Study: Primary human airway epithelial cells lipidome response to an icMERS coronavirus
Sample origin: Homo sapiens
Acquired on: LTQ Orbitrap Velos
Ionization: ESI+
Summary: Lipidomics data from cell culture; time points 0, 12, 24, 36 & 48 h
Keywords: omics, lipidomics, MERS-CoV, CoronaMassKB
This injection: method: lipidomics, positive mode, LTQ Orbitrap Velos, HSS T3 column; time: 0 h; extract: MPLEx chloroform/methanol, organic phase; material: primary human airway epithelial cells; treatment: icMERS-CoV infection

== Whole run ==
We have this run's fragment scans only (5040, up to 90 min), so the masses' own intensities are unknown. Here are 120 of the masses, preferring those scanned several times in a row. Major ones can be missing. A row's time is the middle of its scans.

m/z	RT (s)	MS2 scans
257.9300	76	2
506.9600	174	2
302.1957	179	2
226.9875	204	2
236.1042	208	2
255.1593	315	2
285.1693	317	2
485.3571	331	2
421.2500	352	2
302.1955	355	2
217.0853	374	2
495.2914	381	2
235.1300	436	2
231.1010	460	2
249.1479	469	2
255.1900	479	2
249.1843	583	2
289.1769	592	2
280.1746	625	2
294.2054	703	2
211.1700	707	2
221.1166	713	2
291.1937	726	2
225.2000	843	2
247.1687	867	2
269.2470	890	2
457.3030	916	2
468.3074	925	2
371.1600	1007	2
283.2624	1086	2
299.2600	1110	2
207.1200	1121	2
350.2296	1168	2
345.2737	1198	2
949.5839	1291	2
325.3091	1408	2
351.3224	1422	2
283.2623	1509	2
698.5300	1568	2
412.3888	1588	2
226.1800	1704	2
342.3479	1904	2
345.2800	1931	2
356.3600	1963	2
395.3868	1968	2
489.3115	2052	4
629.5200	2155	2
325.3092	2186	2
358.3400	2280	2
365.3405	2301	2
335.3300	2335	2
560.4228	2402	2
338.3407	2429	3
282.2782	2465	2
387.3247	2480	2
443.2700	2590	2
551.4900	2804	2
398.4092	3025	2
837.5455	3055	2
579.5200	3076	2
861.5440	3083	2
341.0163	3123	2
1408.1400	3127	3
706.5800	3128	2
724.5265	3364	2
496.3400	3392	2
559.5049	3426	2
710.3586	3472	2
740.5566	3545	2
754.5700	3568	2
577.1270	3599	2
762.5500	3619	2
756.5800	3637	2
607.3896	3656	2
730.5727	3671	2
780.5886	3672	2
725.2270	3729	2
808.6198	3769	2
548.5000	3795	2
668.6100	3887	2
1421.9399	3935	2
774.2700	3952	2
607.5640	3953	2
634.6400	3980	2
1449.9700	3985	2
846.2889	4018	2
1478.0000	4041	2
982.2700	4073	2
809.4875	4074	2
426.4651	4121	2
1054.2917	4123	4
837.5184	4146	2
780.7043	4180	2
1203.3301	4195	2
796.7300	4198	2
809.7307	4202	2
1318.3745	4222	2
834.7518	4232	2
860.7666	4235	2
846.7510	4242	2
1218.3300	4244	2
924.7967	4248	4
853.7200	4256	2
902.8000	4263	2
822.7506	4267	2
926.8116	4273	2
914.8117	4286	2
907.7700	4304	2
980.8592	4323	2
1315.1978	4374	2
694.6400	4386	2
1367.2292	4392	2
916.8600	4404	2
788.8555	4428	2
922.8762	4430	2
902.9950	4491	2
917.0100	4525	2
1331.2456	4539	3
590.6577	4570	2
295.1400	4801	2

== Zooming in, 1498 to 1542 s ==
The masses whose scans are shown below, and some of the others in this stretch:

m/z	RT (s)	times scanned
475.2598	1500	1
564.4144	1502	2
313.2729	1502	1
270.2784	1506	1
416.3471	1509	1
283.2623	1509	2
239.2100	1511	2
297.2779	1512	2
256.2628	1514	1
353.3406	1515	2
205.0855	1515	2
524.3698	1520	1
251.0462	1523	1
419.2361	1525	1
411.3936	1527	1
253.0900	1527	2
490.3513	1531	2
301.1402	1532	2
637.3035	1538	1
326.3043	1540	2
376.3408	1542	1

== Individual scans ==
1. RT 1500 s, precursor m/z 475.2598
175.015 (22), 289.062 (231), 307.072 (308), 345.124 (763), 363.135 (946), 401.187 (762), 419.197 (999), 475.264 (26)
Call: Neutral losses: C4H8 to 419.197. Candidate ion formulas, none certain: C27H40O5P+, score 0.26.

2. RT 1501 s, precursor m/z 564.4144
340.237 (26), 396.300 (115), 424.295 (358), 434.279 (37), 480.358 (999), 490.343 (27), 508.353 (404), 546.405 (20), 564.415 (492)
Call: Tentative composition C35H54N3O3+. Confidence 0.52.
Assigned peaks:
  396.300 C25H38N3O+
  424.295 C26H38N3O2+
  480.358 C30H46N3O2+
  508.353 C31H46N3O3+
  564.415 precursor

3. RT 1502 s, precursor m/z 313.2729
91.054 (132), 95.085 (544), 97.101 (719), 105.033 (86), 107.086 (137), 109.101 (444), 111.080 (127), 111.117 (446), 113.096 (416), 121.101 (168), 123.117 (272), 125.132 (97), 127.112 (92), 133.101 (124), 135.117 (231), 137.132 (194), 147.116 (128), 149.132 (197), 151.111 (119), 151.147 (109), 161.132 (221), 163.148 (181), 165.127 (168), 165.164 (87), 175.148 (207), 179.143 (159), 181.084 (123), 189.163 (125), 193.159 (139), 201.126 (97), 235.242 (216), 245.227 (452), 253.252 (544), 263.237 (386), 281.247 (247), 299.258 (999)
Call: The ion is C19H37O3+. Confidence 0.94. Class: Fatty Acyls.
Assigned peaks:
  91.054 C7H7+
  95.085 C7H11+
  97.101 C7H13+
  107.086 C8H11+
  109.101 C8H13+
  111.080 C7H11O+
  111.117 C8H15+
  113.096 C7H13O+
  121.101 C9H13+
  123.117 C9H15+
  125.132 C9H17+
  127.112 C8H15O+
  133.101 C10H13+
  135.117 C10H15+
  137.132 C10H17+
  147.116 C11H15+
  149.132 C11H17+
  151.111 C10H15O+
  151.147 C11H19+
  161.132 C12H17+
  163.148 C12H19+
  165.127 C11H17O+
  165.164 C12H21+
  235.242 C17H31+
  245.227 C18H29+
  253.252 C17H33O+
  263.237 C18H31O+
  281.247 C18H33O2+
  299.258 C18H35O3+

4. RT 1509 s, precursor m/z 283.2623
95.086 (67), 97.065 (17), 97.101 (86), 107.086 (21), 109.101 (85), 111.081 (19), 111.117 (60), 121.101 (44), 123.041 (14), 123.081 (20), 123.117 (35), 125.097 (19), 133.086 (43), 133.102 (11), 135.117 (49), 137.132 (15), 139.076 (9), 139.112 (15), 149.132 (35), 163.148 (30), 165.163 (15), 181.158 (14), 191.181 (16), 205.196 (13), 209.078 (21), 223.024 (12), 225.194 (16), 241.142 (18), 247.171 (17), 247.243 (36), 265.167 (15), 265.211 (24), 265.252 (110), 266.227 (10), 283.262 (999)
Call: C18H35O2+; most likely C18H34O2 as [M+H]+. No structure assigned. Confidence 0.88.
Assigned peaks:
  95.086 C7H11+
  97.065 C6H9O+
  97.101 C7H13+
  107.086 C8H11+
  109.101 C8H13+
  111.081 C7H11O+
  111.117 C8H15+
  121.101 C9H13+
  123.081 C8H11O+
  123.117 C9H15+
  133.102 C10H13+
  135.117 C10H15+
  137.132 C10H17+
  139.112 C9H15O+
  149.132 C11H17+
  165.163 C12H21+
  181.158 C12H21O+
  247.243 C18H31+
  265.252 C18H33O+
  283.262 precursor

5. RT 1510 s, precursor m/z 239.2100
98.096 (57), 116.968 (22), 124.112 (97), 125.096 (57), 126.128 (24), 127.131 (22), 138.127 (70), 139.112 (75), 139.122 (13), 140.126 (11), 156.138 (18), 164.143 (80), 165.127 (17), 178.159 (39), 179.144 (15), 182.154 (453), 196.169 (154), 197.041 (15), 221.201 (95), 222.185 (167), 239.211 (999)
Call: The ion is C14H27N2O+. Confidence 0.95.
Assigned peaks:
  98.096 C6H12N+
  124.112 C8H14N+
  125.096 C8H13O+
  126.128 C8H16N+
  138.127 C9H16N+
  139.112 C9H15O+
  164.143 C11H18N+
  178.159 C12H20N+
  182.154 C11H20NO+
  196.169 C12H22NO+
  221.201 C14H25N2+
  222.185 C14H24NO+
  239.211 precursor

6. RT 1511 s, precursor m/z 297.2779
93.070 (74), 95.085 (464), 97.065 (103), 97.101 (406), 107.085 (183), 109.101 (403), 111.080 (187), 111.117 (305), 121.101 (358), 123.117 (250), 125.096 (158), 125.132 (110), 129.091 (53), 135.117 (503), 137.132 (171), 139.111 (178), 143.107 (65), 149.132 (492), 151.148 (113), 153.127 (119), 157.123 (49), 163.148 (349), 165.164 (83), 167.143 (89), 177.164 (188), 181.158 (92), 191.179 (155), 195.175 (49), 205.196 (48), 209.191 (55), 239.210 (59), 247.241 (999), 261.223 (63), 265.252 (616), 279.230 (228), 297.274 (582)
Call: Level 3: related to FA 18:1 ethyl ester, with -CH2 (-14.0157 Da). Ion C19H37O2+, neutral C19H36O2. Likely change: one CH2 fewer (demethylated form or lower homolog). The formula is firmer than the structure.
Assigned peaks:
  93.070 C7H9+
  95.085 C7H11+
  97.065 C6H9O+
  97.101 C7H13+
  107.085 C8H11+
  109.101 C8H13+
  111.080 C7H11O+
  111.117 C8H15+
  121.101 C9H13+
  123.117 C9H15+
  125.096 C8H13O+
  125.132 C9H17+
  129.091 C7H13O2+
  135.117 C10H15+
  137.132 C10H17+
  139.111 C9H15O+
  143.107 C8H15O2+
  149.132 C11H17+
  151.148 C11H19+
  153.127 C10H17O+
  163.148 C12H19+
  165.164 C12H21+
  167.143 C11H19O+
  181.158 C12H21O+
  195.175 C13H23O+
  247.241 C18H31+
  265.252 C18H33O+

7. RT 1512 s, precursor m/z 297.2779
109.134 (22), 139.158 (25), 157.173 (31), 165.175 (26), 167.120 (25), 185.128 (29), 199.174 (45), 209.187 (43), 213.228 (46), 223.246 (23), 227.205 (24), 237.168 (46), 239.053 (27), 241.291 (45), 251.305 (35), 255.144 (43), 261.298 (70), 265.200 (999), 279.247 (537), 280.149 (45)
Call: Tentative composition C19H37O2+. Much of the strong signal is not assigned to this ion.

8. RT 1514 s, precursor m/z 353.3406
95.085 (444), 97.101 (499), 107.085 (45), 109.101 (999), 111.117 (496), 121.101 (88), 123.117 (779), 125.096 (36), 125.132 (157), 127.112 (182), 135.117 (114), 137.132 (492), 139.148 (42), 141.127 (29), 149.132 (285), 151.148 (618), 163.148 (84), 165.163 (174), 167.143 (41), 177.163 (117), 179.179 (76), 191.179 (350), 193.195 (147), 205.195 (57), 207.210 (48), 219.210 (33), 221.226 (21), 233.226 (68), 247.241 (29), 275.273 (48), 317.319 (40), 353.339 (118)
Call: C23H45O2+; most likely C23H44O2 as [M+H]+. No structure assigned. Confidence 0.93.
Assigned peaks:
  95.085 C7H11+
  97.101 C7H13+
  107.085 C8H11+
  109.101 C8H13+
  111.117 C8H15+
  121.101 C9H13+
  123.117 C9H15+
  125.132 C9H17+
  127.112 C8H15O+
  135.117 C10H15+
  137.132 C10H17+
  139.148 C10H19+
  149.132 C11H17+
  151.148 C11H19+
  163.148 C12H19+
  165.163 C12H21+
  167.143 C11H19O+
  177.163 C13H21+
  179.179 C13H23+
  191.179 C14H23+
  193.195 C14H25+
  207.210 C15H27+
  275.273 C20H35+
  353.339 precursor

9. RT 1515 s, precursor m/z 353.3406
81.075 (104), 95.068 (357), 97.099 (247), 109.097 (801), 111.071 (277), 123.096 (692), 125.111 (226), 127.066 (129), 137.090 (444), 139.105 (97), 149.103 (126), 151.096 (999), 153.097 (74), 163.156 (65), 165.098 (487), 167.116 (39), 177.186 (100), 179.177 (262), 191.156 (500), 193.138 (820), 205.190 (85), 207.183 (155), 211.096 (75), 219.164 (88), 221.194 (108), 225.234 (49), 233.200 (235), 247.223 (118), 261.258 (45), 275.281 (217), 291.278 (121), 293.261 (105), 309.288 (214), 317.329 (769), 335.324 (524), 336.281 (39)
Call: The ion is C23H45O2+. A better scan would help confirm this. Much of the strong signal is not assigned to this ion.

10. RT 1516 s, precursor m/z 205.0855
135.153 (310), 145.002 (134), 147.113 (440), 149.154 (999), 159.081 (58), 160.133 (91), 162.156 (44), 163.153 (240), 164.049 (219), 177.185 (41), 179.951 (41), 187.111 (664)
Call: Not annotated.

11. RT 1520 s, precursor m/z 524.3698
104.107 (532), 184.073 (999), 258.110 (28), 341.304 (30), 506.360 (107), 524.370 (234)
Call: LPC 18:0, C26H54NO7P, [M+H]+; lysophosphatidylcholine by its class-specific fragments.
Assigned peaks:
  104.107 C5H14NO+
  184.073 C5H15NO4P+
  506.360 C26H53NO6P+
  524.370 precursor

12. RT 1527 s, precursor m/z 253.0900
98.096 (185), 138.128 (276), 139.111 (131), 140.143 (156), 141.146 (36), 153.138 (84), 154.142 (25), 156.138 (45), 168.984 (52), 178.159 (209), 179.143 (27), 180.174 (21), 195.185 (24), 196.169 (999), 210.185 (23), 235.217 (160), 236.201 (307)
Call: Small ions: 139.111 C9H15O+.

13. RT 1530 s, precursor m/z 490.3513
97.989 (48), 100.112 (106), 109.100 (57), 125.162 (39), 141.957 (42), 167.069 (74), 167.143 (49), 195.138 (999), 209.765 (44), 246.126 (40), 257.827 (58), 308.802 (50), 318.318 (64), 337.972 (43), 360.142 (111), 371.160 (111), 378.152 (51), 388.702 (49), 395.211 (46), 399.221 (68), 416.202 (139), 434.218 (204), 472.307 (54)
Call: Small ions: 100.112 C6H14N+. Candidate ion formulas, none certain: C29H48NO5+, score 0.09.

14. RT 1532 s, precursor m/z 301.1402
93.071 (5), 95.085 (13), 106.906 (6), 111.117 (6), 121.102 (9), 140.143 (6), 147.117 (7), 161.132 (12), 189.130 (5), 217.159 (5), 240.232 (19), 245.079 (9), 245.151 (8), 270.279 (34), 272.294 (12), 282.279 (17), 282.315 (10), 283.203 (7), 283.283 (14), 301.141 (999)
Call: Neutral losses: C4H8 to 245.079. Small ions: 161.132 C12H17+, 147.117 C11H15+, 140.143 C9H18N+, 111.117 C8H15+, 95.085 C7H11+.

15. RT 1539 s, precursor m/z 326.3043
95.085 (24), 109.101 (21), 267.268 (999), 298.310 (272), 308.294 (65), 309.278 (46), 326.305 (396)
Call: C20H40NO2+; most likely C20H39NO2 as [M+H]+. No structure assigned. Confidence 0.74.
Ranked candidates for C20H39NO2 [M+H]+:
  N-(2-oxoethyl)octadecanamide, CCCCCCCCCCCCCCCCCC(=O)NCC=O: 0.26
  other: 0.74
Assigned peaks:
  267.268 C18H35O+
  298.310 C19H40NO+
  308.294 C20H38NO+
  309.278 C20H37O2+
  326.305 precursor

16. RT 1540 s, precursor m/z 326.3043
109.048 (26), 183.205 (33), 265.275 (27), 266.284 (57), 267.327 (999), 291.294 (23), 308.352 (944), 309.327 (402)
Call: The ion is C20H40NO2+. Much of the strong signal is not assigned to this ion.

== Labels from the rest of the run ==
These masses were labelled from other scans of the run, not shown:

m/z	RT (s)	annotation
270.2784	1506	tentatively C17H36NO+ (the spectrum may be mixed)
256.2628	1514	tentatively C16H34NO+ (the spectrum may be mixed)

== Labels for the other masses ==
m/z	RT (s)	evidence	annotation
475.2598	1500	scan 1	unassigned
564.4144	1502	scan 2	tentatively C35H54N3O3+
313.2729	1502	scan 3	C19H37O3+
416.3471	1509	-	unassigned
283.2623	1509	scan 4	probably C18H34O2 [M+H]+
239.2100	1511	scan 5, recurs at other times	C14H27N2O+ (perhaps background, or a peak's tail)
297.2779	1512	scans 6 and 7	C19H37O2+
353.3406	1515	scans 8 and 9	probably C23H44O2 [M+H]+
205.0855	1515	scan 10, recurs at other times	unassigned (perhaps background, or a peak's tail)
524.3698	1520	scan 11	LPC 18:0, C26H54NO7P [M+H]+
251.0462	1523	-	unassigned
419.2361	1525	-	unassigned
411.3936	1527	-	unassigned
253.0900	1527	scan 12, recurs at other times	unassigned (perhaps background, or a peak's tail)
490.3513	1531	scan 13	unassigned
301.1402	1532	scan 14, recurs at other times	unassigned (perhaps background, or a peak's tail)
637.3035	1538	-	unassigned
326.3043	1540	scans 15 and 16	probably C20H39NO2 [M+H]+
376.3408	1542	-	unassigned